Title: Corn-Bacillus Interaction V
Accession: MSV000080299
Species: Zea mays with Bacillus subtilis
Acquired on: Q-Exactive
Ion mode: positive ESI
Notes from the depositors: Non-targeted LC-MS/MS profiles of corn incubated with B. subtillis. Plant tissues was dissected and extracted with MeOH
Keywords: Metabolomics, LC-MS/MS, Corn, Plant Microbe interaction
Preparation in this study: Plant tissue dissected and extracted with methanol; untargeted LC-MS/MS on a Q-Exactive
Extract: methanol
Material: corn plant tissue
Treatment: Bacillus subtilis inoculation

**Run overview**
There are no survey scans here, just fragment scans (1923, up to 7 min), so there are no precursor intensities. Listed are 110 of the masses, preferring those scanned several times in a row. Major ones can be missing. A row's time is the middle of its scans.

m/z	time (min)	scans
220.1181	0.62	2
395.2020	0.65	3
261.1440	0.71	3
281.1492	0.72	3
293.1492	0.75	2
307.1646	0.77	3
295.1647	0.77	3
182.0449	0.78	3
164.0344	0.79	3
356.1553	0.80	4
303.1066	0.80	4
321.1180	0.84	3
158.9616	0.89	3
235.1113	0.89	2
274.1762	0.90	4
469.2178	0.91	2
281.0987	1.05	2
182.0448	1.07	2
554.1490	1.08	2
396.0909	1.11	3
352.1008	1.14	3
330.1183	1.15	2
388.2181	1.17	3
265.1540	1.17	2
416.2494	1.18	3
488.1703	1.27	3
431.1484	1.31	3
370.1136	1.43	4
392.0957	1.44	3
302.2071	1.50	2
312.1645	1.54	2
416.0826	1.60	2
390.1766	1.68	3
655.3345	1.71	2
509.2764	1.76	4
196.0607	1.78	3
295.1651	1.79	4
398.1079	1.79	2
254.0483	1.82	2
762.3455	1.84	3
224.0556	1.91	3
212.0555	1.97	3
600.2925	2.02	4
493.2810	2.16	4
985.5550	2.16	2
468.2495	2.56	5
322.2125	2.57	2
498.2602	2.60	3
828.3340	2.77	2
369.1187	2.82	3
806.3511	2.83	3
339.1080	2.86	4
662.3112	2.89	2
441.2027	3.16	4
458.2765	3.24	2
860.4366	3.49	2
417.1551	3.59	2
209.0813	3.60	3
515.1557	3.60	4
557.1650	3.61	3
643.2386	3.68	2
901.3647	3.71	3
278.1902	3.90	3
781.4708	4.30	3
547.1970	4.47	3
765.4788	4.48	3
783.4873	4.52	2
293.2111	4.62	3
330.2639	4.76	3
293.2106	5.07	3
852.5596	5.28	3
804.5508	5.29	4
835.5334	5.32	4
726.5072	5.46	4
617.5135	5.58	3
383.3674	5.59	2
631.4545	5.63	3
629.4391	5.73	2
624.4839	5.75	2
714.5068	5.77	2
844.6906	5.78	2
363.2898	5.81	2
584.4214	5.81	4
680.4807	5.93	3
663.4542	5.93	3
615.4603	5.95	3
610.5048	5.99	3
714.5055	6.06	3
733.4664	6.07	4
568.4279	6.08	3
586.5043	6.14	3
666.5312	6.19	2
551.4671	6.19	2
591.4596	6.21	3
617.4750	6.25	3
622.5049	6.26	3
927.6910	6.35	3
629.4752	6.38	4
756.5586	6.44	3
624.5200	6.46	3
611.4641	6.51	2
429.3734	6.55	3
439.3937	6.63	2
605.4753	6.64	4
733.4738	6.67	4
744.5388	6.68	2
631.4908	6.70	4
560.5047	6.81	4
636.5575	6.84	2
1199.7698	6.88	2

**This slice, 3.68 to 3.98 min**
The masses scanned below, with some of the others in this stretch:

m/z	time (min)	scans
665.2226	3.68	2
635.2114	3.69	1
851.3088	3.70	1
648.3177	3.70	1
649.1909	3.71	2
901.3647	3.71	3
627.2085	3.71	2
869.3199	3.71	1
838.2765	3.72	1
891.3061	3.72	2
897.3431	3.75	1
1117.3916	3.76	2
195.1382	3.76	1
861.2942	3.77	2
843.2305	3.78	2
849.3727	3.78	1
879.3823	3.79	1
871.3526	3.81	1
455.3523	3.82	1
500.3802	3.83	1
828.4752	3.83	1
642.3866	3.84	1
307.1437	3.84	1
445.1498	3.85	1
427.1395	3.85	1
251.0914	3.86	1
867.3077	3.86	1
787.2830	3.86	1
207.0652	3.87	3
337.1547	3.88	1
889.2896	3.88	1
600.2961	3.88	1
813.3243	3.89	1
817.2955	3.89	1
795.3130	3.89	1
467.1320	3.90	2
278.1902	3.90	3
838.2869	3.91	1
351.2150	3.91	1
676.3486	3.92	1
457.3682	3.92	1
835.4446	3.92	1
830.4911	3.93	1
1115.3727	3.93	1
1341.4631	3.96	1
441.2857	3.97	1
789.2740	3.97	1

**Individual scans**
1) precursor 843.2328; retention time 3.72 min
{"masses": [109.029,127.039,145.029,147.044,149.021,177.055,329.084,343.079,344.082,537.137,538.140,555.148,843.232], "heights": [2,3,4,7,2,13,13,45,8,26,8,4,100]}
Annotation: Smiglaside C (Not validated), COc1cc(C=CC(=O)OCC2OC(CO)(OC3OC(COC(C)=O)C(OC(C)=O)C(O)C3OC(C)=O)C(OC(=O)C=Cc3ccc(O)c(OC)c3)C2O)ccc1O or a close isomer (C38H44O20, [M+Na]+). (p = 0.93). Likely class: Carboxylic acids and derivatives.
Peak assignments: 843.232 = precursor; 343.079 = C16H16NaO7+; 329.084 = C12H18NaO9+; 177.055 = C10H9O3+; 149.021 = C6H6NaO3+; 147.044 = C9H7O2+; 145.029 = C9H5O2+; 127.039 = C6H7O3+; 109.029 = C6H5O2+
Possible structures for C38H44O20 [M+Na]+ (probability): Smiglaside C (Not validated), COc1cc(C=CC(=O)OCC2OC(CO)(OC3OC(COC(C)=O)C(OC(C)=O)C(O)C3OC(C)=O)C(OC(=O)C=Cc3ccc(O)c(OC)c3)C2O)ccc1O: 0.42; COc1cc(C=CC(=O)OCC2OC(COC(C)=O)(OC3OC(COC(C)=O)C(O)C(O)C3OC(C)=O)C(OC(=O)C=Cc3ccc(O)c(OC)c3)C2O)ccc1O: 0.04; other: 0.54

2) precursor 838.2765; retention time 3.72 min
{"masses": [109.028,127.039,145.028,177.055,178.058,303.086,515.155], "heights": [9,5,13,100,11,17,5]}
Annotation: Comes out with scan 1, and the two masses fit one molecule, C38H44O20, as [M+Na]+ there and [M+NH4]+ here. Smiglaside C (Not validated), COc1cc(C=CC(=O)OCC2OC(CO)(OC3OC(COC(C)=O)C(OC(C)=O)C(O)C3OC(C)=O)C(OC(=O)C=Cc3ccc(O)c(OC)c3)C2O)ccc1O or a close isomer (C38H44O20, [M+NH4]+). (p = 0.98). Likely class: Carboxylic acids and derivatives.
Peak assignments: 515.155 = C26H27O11+; 303.086 = C16H15O6+; 177.055 = C10H9O3+; 145.028 = C9H5O2+; 127.039 = C6H7O3+; 109.028 = C6H5O2+
Possible structures for C38H44O20 [M+NH4]+ (probability): Smiglaside C (Not validated), COc1cc(C=CC(=O)OCC2OC(CO)(OC3OC(COC(C)=O)C(OC(C)=O)C(O)C3OC(C)=O)C(OC(=O)C=Cc3ccc(O)c(OC)c3)C2O)ccc1O: 0.35; COc1cc(C=CC(=O)OCC2OC(COC(C)=O)(OC3OC(COC(C)=O)C(O)C(O)C3O)C(OC(=O)C=Cc3ccc(O)c(OC)c3)C2OC(C)=O)ccc1O: 0.03; other: 0.62

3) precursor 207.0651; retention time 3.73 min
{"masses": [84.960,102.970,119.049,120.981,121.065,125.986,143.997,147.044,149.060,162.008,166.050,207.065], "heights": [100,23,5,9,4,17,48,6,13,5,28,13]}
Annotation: Likely calcium adduct ion: CaC5H15N2O4+. Possibly formed in the source. (p = 0.87)

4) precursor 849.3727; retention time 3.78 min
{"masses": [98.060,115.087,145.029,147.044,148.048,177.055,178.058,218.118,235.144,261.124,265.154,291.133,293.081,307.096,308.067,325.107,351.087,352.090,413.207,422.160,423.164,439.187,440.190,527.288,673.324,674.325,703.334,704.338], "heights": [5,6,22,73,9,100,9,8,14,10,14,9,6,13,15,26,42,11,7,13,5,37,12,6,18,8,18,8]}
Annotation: Likely formula C47H52N4O11 ([M+H]+, ion C47H53N4O11+). (p = 0.76).
Peak assignments: 439.187 = C24H27N2O6+; 422.160 = C24H24NO6+; 413.207 = C23H29N2O5+; 308.067 = C16H10N3O4+; 293.081 = C18H13O4+; 291.133 = C15H19N2O4+; 265.154 = C14H21N2O3+; 261.124 = C14H17N2O3+; 235.144 = C13H19N2O2+; 218.118 = C13H16NO2+; 177.055 = C10H9O3+; 147.044 = C9H7O2+; 145.029 = C9H5O2+; 115.087 = C5H11N2O+; 98.060 = C5H8NO+

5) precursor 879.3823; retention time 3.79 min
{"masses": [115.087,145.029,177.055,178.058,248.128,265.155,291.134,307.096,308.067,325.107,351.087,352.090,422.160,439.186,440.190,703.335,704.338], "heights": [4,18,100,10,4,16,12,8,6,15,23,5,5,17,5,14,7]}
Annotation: Likely formula C48H54N4O12 ([M+H]+, ion C48H55N4O12+). (p = 0.88).
Peak assignments: 439.186 = C24H27N2O6+; 422.160 = C24H24NO6+; 308.067 = C16H10N3O4+; 307.096 = C19H15O4+; 291.134 = C15H19N2O4+; 265.155 = C14H21N2O3+; 248.128 = C14H18NO3+; 177.055 = C10H9O3+; 145.029 = C9H5O2+; 115.087 = C5H11N2O+

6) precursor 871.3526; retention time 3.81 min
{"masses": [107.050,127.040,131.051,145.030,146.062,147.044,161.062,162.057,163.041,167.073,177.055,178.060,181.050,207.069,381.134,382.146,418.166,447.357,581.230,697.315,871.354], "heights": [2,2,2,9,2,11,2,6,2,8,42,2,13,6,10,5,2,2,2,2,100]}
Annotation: Elutes with scan 4, and the two masses fit one molecule, C47H52N4O11, as [M+H]+ there and [M+Na]+ here. That would make the ion C47H52N4NaO11+.
Peak assignments: 871.354 = precursor; 418.166 = C25H24NO5+; 207.069 = C14H9NO+•; 177.055 = C10H9O3+; 167.073 = C12H9N+•; 147.044 = C9H7O2+; 107.050 = C7H7O+

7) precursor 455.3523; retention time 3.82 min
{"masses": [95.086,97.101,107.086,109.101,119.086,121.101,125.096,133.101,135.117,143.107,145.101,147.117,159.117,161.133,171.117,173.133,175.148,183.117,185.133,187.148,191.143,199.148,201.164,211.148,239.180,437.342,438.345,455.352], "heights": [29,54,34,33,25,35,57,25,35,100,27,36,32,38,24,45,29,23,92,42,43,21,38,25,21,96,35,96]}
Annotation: Ion formula C30H47O3+; adduct and structure open. (p = 1.00).
Peak assignments: 455.352 = precursor; 437.342 = C30H45O2+; 239.180 = C18H23+; 211.148 = C16H19+; 201.164 = C15H21+; 199.148 = C15H19+; 191.143 = C13H19O+; 187.148 = C14H19+; 185.133 = C14H17+; 183.117 = C14H15+; 175.148 = C13H19+; 173.133 = C13H17+; 171.117 = C13H15+; 161.133 = C12H17+; 159.117 = C12H15+; 147.117 = C11H15+; 145.101 = C11H13+; 143.107 = C8H15O2+; 135.117 = C10H15+; 133.101 = C10H13+; 125.096 = C8H13O+; 121.101 = C9H13+; 119.086 = C9H11+; 109.101 = C8H13+; 107.086 = C8H11+; 97.101 = C7H13+; 95.086 = C7H11+

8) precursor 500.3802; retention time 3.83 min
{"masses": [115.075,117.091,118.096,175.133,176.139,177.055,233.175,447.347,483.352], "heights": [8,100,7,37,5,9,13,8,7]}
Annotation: [M+NH4]+ of C24H50O9, probably PPG (8), CC(O)COC(C)COC(C)COC(C)COC(C)COC(C)COC(C)COC(C)CO. (p = 0.76).
Peak assignments: 483.352 = C24H51O9+; 233.175 = C12H25O4+; 177.055 = C10H9O3+; 175.133 = C9H19O3+; 117.091 = C6H13O2+; 115.075 = C6H11O2+
Possible structures for C24H50O9 [M+NH4]+ (probability): PPG (8), CC(O)COC(C)COC(C)COC(C)COC(C)COC(C)COC(C)COC(C)CO: 0.76; OCCCOCCCOCCCOCCCOCCCOCCCOCCCOCCCO: 0.05; CC(O)COC(C)COC(C)COC(C)COCC(C)OCC(C)OCC(C)OCC(C)O: 0.04; other: 0.15

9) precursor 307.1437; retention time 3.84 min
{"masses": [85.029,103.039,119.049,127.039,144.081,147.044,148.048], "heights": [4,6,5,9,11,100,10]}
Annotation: Tentatively O=C(C=Cc1ccc(O)cc1)NCCc1c[nH]c2ccccc12 (C19H18N2O2, [M+H]+). (p = 0.55).
Peak assignments: 147.044 = C9H7O2+; 144.081 = C10H10N+; 119.049 = C8H7O+; 85.029 = C4H5O2+
Possible structures for C19H18N2O2 [M+H]+ (probability): O=C(C=Cc1ccc(O)cc1)NCCc1c[nH]c2ccccc12: 0.55; O=C(C=Cc1ccc(O)cc1)NCCc1cc2ccccc2[nH]1: 0.03; other: 0.42

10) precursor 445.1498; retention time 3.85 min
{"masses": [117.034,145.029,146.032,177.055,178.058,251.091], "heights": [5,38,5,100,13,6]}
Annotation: Tentatively Diferuloyl glycerol, COc1cc(C=CC(=O)OCC(O)COC(=O)C=Cc2ccc(O)c(OC)c2)ccc1O (C23H24O9, [M+H]+). (p = 0.61). Likely class: Cinnamic acids and derivatives.
Peak assignments: 251.091 = C13H15O5+; 177.055 = C10H9O3+; 145.029 = C9H5O2+; 117.034 = C8H5O+
Possible structures for C23H24O9 [M+H]+ (probability): Diferuloyl glycerol, COc1cc(C=CC(=O)OCC(O)COC(=O)C=Cc2ccc(O)c(OC)c2)ccc1O: 0.61; 1,2-diferuloyl-glycerol, COc1cc(C=CC(=O)OCC(CO)OC(=O)C=Cc2ccc(O)c(OC)c2)ccc1O: 0.26; other: 0.13

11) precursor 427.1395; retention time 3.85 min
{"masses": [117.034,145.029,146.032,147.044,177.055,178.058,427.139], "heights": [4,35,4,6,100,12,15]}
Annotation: Ion formula probably C23H23O8+. (p = 0.84).
Peak assignments: 427.139 = precursor; 177.055 = C10H9O3+; 147.044 = C9H7O2+; 145.029 = C9H5O2+; 117.034 = C8H5O+
Possible structures (probability): Diferuloyl glycerol, COc1cc(C=CC(=O)OCC(O)COC(=O)C=Cc2ccc(O)c(OC)c2)ccc1O as [M+H-H2O]+: 0.24; COc1cc(C=CC(=O)C(CC(=O)O)=C(O)C=Cc2ccc(O)c(OC)c2)ccc1O as [M+H]+: 0.05; 1,2-diferuloyl-glycerol, COc1cc(C=CC(=O)OCC(CO)OC(=O)C=Cc2ccc(O)c(OC)c2)ccc1O as [M+H-H2O]+: 0.04; other: 0.67

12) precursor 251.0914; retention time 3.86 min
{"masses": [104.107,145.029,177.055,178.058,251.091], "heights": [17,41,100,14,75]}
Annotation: Ion formula probably C13H15O5+. (p = 0.57).
Peak assignments: 251.091 = precursor; 177.055 = C10H9O3+; 145.029 = C9H5O2+
Possible structures (probability): 1-feruloyl-glycerol, COc1cc(C=CC(=O)OCC(O)CO)ccc1O as [M+H-H2O]+: 0.10; COc1cc(C=CC(=O)OCC2CO2)ccc1O as [M+H]+: 0.06; other: 0.84

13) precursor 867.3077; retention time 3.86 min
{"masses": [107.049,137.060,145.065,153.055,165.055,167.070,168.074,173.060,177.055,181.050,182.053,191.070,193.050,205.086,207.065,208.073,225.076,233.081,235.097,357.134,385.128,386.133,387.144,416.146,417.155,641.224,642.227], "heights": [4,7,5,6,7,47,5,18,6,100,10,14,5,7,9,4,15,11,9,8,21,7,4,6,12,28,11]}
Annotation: Likely formula C44H50O18 ([M+H]+, ion C44H51O18+). (p = 0.84).
Peak assignments: 641.224 = C33H37O13+; 417.155 = C22H25O8+; 387.144 = C21H23O7+; 385.128 = C21H21O7+; 357.134 = C20H21O6+; 235.097 = C13H15O4+; 233.081 = C13H13O4+; 225.076 = C11H13O5+; 207.065 = C11H11O4+; 205.086 = C12H13O3+; 193.050 = C10H9O4+; 191.070 = C11H11O3+; 181.050 = C9H9O4+; 177.055 = C10H9O3+; 173.060 = C11H9O2+; 167.070 = C9H11O3+; 165.055 = C9H9O3+; 153.055 = C8H9O3+; 145.065 = C10H9O+; 137.060 = C8H9O2+; 107.049 = C7H7O+
Possible structures for C44H50O18 [M+H]+ (probability): COc1cc(C(=O)C(CO)Oc2c(OC)cc(C3OCC4C(c5cc(OC)c(OC(CO)C(=O)c6cc(OC)c(O)c(OC)c6)c(OC)c5)OCC34)cc2OC)cc(OC)c1O (in silico): 0.13; other: 0.87

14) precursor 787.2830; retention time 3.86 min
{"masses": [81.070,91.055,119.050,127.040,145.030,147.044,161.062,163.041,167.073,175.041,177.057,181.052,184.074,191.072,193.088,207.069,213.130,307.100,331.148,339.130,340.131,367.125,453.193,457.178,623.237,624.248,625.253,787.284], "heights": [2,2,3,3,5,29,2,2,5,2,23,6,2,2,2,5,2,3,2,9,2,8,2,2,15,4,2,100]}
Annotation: Small ions: 127.040 C6H7O3+, 91.055 C7H7+, 81.070 C6H9+.

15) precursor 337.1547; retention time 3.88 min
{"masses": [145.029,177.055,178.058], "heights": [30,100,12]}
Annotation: [M+H]+ of C20H20N2O3, probably COc1cc(C=CC(=O)NCCc2c[nH]c3ccccc23)ccc1O. (p = 0.76).
Peak assignments: 177.055 = C10H9O3+ feruloyl acylium; 145.029 = C9H5O2+
Possible structures for C20H20N2O3 [M+H]+ (probability): COc1cc(C=CC(=O)NCCc2c[nH]c3ccccc23)ccc1O: 0.76; other: 0.24

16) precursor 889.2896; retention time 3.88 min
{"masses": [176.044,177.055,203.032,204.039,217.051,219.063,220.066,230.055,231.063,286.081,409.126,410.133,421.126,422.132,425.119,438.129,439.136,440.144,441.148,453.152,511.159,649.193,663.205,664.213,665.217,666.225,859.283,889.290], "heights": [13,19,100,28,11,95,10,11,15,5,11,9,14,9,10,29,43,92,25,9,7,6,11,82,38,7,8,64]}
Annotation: Elutes with scan 13, and the two masses fit one molecule, C44H50O18, as [M+H]+ there and [M+Na]+ here. The ion is then C44H50NaO18+.
Peak assignments: 889.290 = precursor; 859.283 = C43H48NaO17+; 440.144 = C22H25NaO8+•; 439.136 = C22H24NaO8+; 438.129 = C22H23NaO8+•; 231.063 = C11H12NaO4+; 230.055 = C11H11NaO4+•; 219.063 = C10H12NaO4+; 217.051 = C12H9O4+; 204.039 = C9H9NaO4+•; 203.032 = C9H8NaO4+; 177.055 = C10H9O3+; 176.044 = C8H9NaO3+•
Possible structures for C44H50O18 [M+Na]+ (probability): COc1cc(C(=O)C(CO)Oc2c(OC)cc(C3OCC4C(c5cc(OC)c(OC(CO)C(=O)c6cc(OC)c(O)c(OC)c6)c(OC)c5)OCC34)cc2OC)cc(OC)c1O (in silico): 0.20; other: 0.80

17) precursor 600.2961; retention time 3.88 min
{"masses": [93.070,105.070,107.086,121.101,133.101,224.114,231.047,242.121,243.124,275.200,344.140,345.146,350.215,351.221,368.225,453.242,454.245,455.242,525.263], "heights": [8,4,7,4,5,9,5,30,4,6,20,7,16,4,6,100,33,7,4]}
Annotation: Ion formula probably C28H46N3O9S+. Another ion of the same compound would help confirm this. (p = 0.58).
Peak assignments: 525.263 = C26H41N2O7S+; 453.242 = C23H37N2O5S+; 368.225 = C20H34NO3S+; 350.215 = C20H32NO2S+; 344.140 = C15H24N2O5S+•; 275.200 = C18H27O2+; 242.121 = C12H20NO2S+; 224.114 = C8H18NO6+; 133.101 = C10H13+; 121.101 = C9H13+; 107.086 = C8H11+; 105.070 = C8H9+; 93.070 = C7H9+

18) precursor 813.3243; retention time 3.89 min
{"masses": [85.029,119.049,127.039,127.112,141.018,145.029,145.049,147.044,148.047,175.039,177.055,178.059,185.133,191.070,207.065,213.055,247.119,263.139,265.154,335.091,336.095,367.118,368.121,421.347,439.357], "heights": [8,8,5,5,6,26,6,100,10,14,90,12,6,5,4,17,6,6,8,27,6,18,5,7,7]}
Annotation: Ion formula probably C44H49N2O13+. Another ion of the same compound would help confirm this. (p = 0.64).
Peak assignments: 367.118 = C21H19O6+; 335.091 = C20H15O5+; 265.154 = C14H21N2O3+; 263.139 = C14H19N2O3+; 247.119 = C11H19O6+; 213.055 = C13H9O3+; 207.065 = C11H11O4+; 191.070 = C11H11O3+; 185.133 = C14H17+; 177.055 = C10H9O3+; 175.039 = C10H7O3+; 147.044 = C9H7O2+; 145.049 = C6H9O4+; 145.029 = C9H5O2+; 141.018 = C6H5O4+; 127.112 = C8H15O+; 127.039 = C6H7O3+; 119.049 = C8H7O+; 85.029 = C4H5O2+

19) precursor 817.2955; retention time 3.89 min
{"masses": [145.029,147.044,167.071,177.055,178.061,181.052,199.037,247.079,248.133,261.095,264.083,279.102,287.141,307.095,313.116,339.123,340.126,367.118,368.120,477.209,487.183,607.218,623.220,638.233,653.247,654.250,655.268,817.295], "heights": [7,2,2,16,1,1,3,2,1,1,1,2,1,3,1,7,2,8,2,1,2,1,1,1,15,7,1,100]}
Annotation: Ion formula probably C44H46N2NaO12+. Another ion of the same compound would help confirm this. (p = 0.69).
Peak assignments: 817.295 = precursor; 367.118 = C21H19O6+; 339.123 = C20H19O5+; 313.116 = C15H18N2NaO4+; 279.102 = C18H15O3+; 261.095 = C9H18NaO7+; 247.079 = C8H16NaO7+; 199.037 = C10H8NaO3+; 177.055 = C10H9O3+; 167.071 = C9H11O3+; 147.044 = C9H7O2+; 145.029 = C9H5O2+

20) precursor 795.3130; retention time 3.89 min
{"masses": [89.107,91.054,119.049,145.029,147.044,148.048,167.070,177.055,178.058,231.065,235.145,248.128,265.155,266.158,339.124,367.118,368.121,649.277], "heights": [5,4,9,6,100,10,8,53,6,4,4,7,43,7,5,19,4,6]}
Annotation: Ion formula probably C44H47N2O12+. (p = 0.70).
Peak assignments: 367.118 = C21H19O6+; 339.124 = C20H19O5+; 265.155 = C14H21N2O3+; 248.128 = C14H18NO3+; 235.145 = C13H19N2O2+; 231.065 = C13H11O4+; 177.055 = C10H9O3+; 167.070 = C9H11O3+; 147.044 = C9H7O2+; 145.029 = C9H5O2+; 119.049 = C8H7O+; 91.054 = C7H7+; 89.107 = C4H13N2+

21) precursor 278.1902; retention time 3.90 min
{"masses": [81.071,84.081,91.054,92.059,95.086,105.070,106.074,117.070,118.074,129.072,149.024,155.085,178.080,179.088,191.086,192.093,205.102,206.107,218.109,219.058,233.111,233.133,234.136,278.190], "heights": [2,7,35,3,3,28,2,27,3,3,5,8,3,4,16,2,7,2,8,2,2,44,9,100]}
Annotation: Ion formula C20H24N+; adduct and structure open. (p = 1.00).
Peak assignments: 278.190 = precursor; 233.133 = C18H17+; 218.109 = C17H14+•; 205.102 = C16H13+; 191.086 = C15H11+; 155.085 = C12H11+; 117.070 = C9H9+; 105.070 = C8H9+; 95.086 = C7H11+; 91.054 = C7H7+; 84.081 = C5H10N+; 81.071 = C6H9+

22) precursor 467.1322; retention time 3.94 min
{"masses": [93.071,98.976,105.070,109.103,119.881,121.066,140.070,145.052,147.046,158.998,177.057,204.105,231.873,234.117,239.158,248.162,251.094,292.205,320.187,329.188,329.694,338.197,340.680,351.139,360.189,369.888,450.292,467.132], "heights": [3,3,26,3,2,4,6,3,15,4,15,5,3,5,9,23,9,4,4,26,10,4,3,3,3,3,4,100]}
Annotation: Elutes with scan 10, and together they fit one molecule, C23H24O9, as [M+H]+ there and [M+Na]+ here. The ion is then C23H24NaO9+.

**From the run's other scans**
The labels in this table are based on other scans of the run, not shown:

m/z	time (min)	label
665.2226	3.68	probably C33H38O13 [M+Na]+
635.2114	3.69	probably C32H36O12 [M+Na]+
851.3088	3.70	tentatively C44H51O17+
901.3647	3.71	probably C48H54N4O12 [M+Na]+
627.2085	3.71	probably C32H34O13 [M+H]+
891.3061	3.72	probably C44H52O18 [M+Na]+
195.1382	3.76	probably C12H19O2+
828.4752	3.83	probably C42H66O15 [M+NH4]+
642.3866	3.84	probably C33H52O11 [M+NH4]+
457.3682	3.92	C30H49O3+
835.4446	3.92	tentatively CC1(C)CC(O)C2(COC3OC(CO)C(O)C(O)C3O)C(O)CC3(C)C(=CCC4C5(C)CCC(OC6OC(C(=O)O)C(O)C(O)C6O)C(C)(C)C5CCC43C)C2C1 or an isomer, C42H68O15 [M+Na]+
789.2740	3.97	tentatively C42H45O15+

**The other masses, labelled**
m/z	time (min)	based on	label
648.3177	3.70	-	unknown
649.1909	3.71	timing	probably [M+Na]+ of the molecule that gives 627.2085 (C32H34O13)
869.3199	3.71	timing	probably [M+H]+ of the molecule that gives 891.3061 (C44H52O18)
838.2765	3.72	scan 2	Smiglaside C (Not validated) or an isomer, C38H44O20 [M+NH4]+
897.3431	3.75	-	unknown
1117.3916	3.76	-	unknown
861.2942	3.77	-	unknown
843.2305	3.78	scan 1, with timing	probably [M+Na]+ of the molecule that gives 838.2765 (Smiglaside C (Not validated) or an isomer)
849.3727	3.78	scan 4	probably C47H52N4O11 [M+H]+
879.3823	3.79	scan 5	probably C48H54N4O12 [M+H]+
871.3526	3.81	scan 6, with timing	probably [M+Na]+ of the molecule that gives 849.3727 (C47H52N4O11)
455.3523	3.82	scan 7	C30H47O3+
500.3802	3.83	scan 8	likely PPG (8), C24H50O9 [M+NH4]+, usually a lab contaminant
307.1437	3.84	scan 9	tentatively O=C(C=Cc1ccc(O)cc1)NCCc1c[nH]c2ccccc12, C19H18N2O2 [M+H]+
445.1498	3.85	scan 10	tentatively Diferuloyl glycerol, C23H24O9 [M+H]+
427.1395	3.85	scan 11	tentatively C23H23O8+
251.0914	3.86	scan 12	tentatively C13H15O5+
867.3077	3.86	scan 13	probably C44H50O18 [M+H]+
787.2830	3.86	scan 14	unknown
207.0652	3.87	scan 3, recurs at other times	probably a calcium adduct ion (perhaps background, or a peak's tail)
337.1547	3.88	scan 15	likely COc1cc(C=CC(=O)NCCc2c[nH]c3ccccc23)ccc1O, C20H20N2O3 [M+H]+
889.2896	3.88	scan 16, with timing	probably [M+Na]+ of the molecule that gives 867.3077 (C44H50O18)
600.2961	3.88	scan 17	tentatively C28H46N3O9S+
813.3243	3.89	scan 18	tentatively C44H49N2O13+
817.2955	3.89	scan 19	tentatively C44H46N2NaO12+
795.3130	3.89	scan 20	tentatively C44H47N2O12+
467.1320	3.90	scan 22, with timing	probably [M+Na]+ of the molecule that gives 445.1498 (tentatively Diferuloyl glycerol)
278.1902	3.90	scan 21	C20H24N+
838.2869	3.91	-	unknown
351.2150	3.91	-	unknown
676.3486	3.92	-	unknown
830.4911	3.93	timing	probably [M+NH4]+ of the molecule that gives 835.4446 (C42H68O15)
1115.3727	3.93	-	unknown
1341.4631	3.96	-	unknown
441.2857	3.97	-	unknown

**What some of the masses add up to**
- At 3.71 min, 2 masses probably come from one molecule, C32H34O13: 627.2085 [M+H]+ and 649.1909 [M+Na]+.
- At 3.72 min, 2 masses probably come from one molecule, Smiglaside C (Not validated) or an isomer (C38H44O20): 838.2765 [M+NH4]+ and 843.2305 [M+Na]+.
- At 3.72 min, 2 masses probably come from one molecule, C44H52O18: 891.3061 [M+Na]+ and 869.3199 [M+H]+.
- At 3.78 min, 2 masses probably come from one molecule, C47H52N4O11: 849.3727 [M+H]+ and 871.3526 [M+Na]+.
- At 3.85 min, 2 masses probably come from one molecule, tentatively Diferuloyl glycerol (C23H24O9): 445.1498 [M+H]+ and 467.1320 [M+Na]+.
- At 3.86 min, 2 masses probably come from one molecule, C44H50O18: 867.3077 [M+H]+ and 889.2896 [M+Na]+.
- At 3.92 min, 2 masses probably come from one molecule, tentatively CC1(C)CC(O)C2(COC3OC(CO)C(O)C(O)C3O)C(O)CC3(C)C(=CCC4C5(C)CCC(OC6OC(C(=O)O)C(O)C(O)C6O)C(C)(C)C5CCC43C)C2C1 or an isomer (C42H68O15): 835.4446 [M+Na]+ and 830.4911 [M+NH4]+.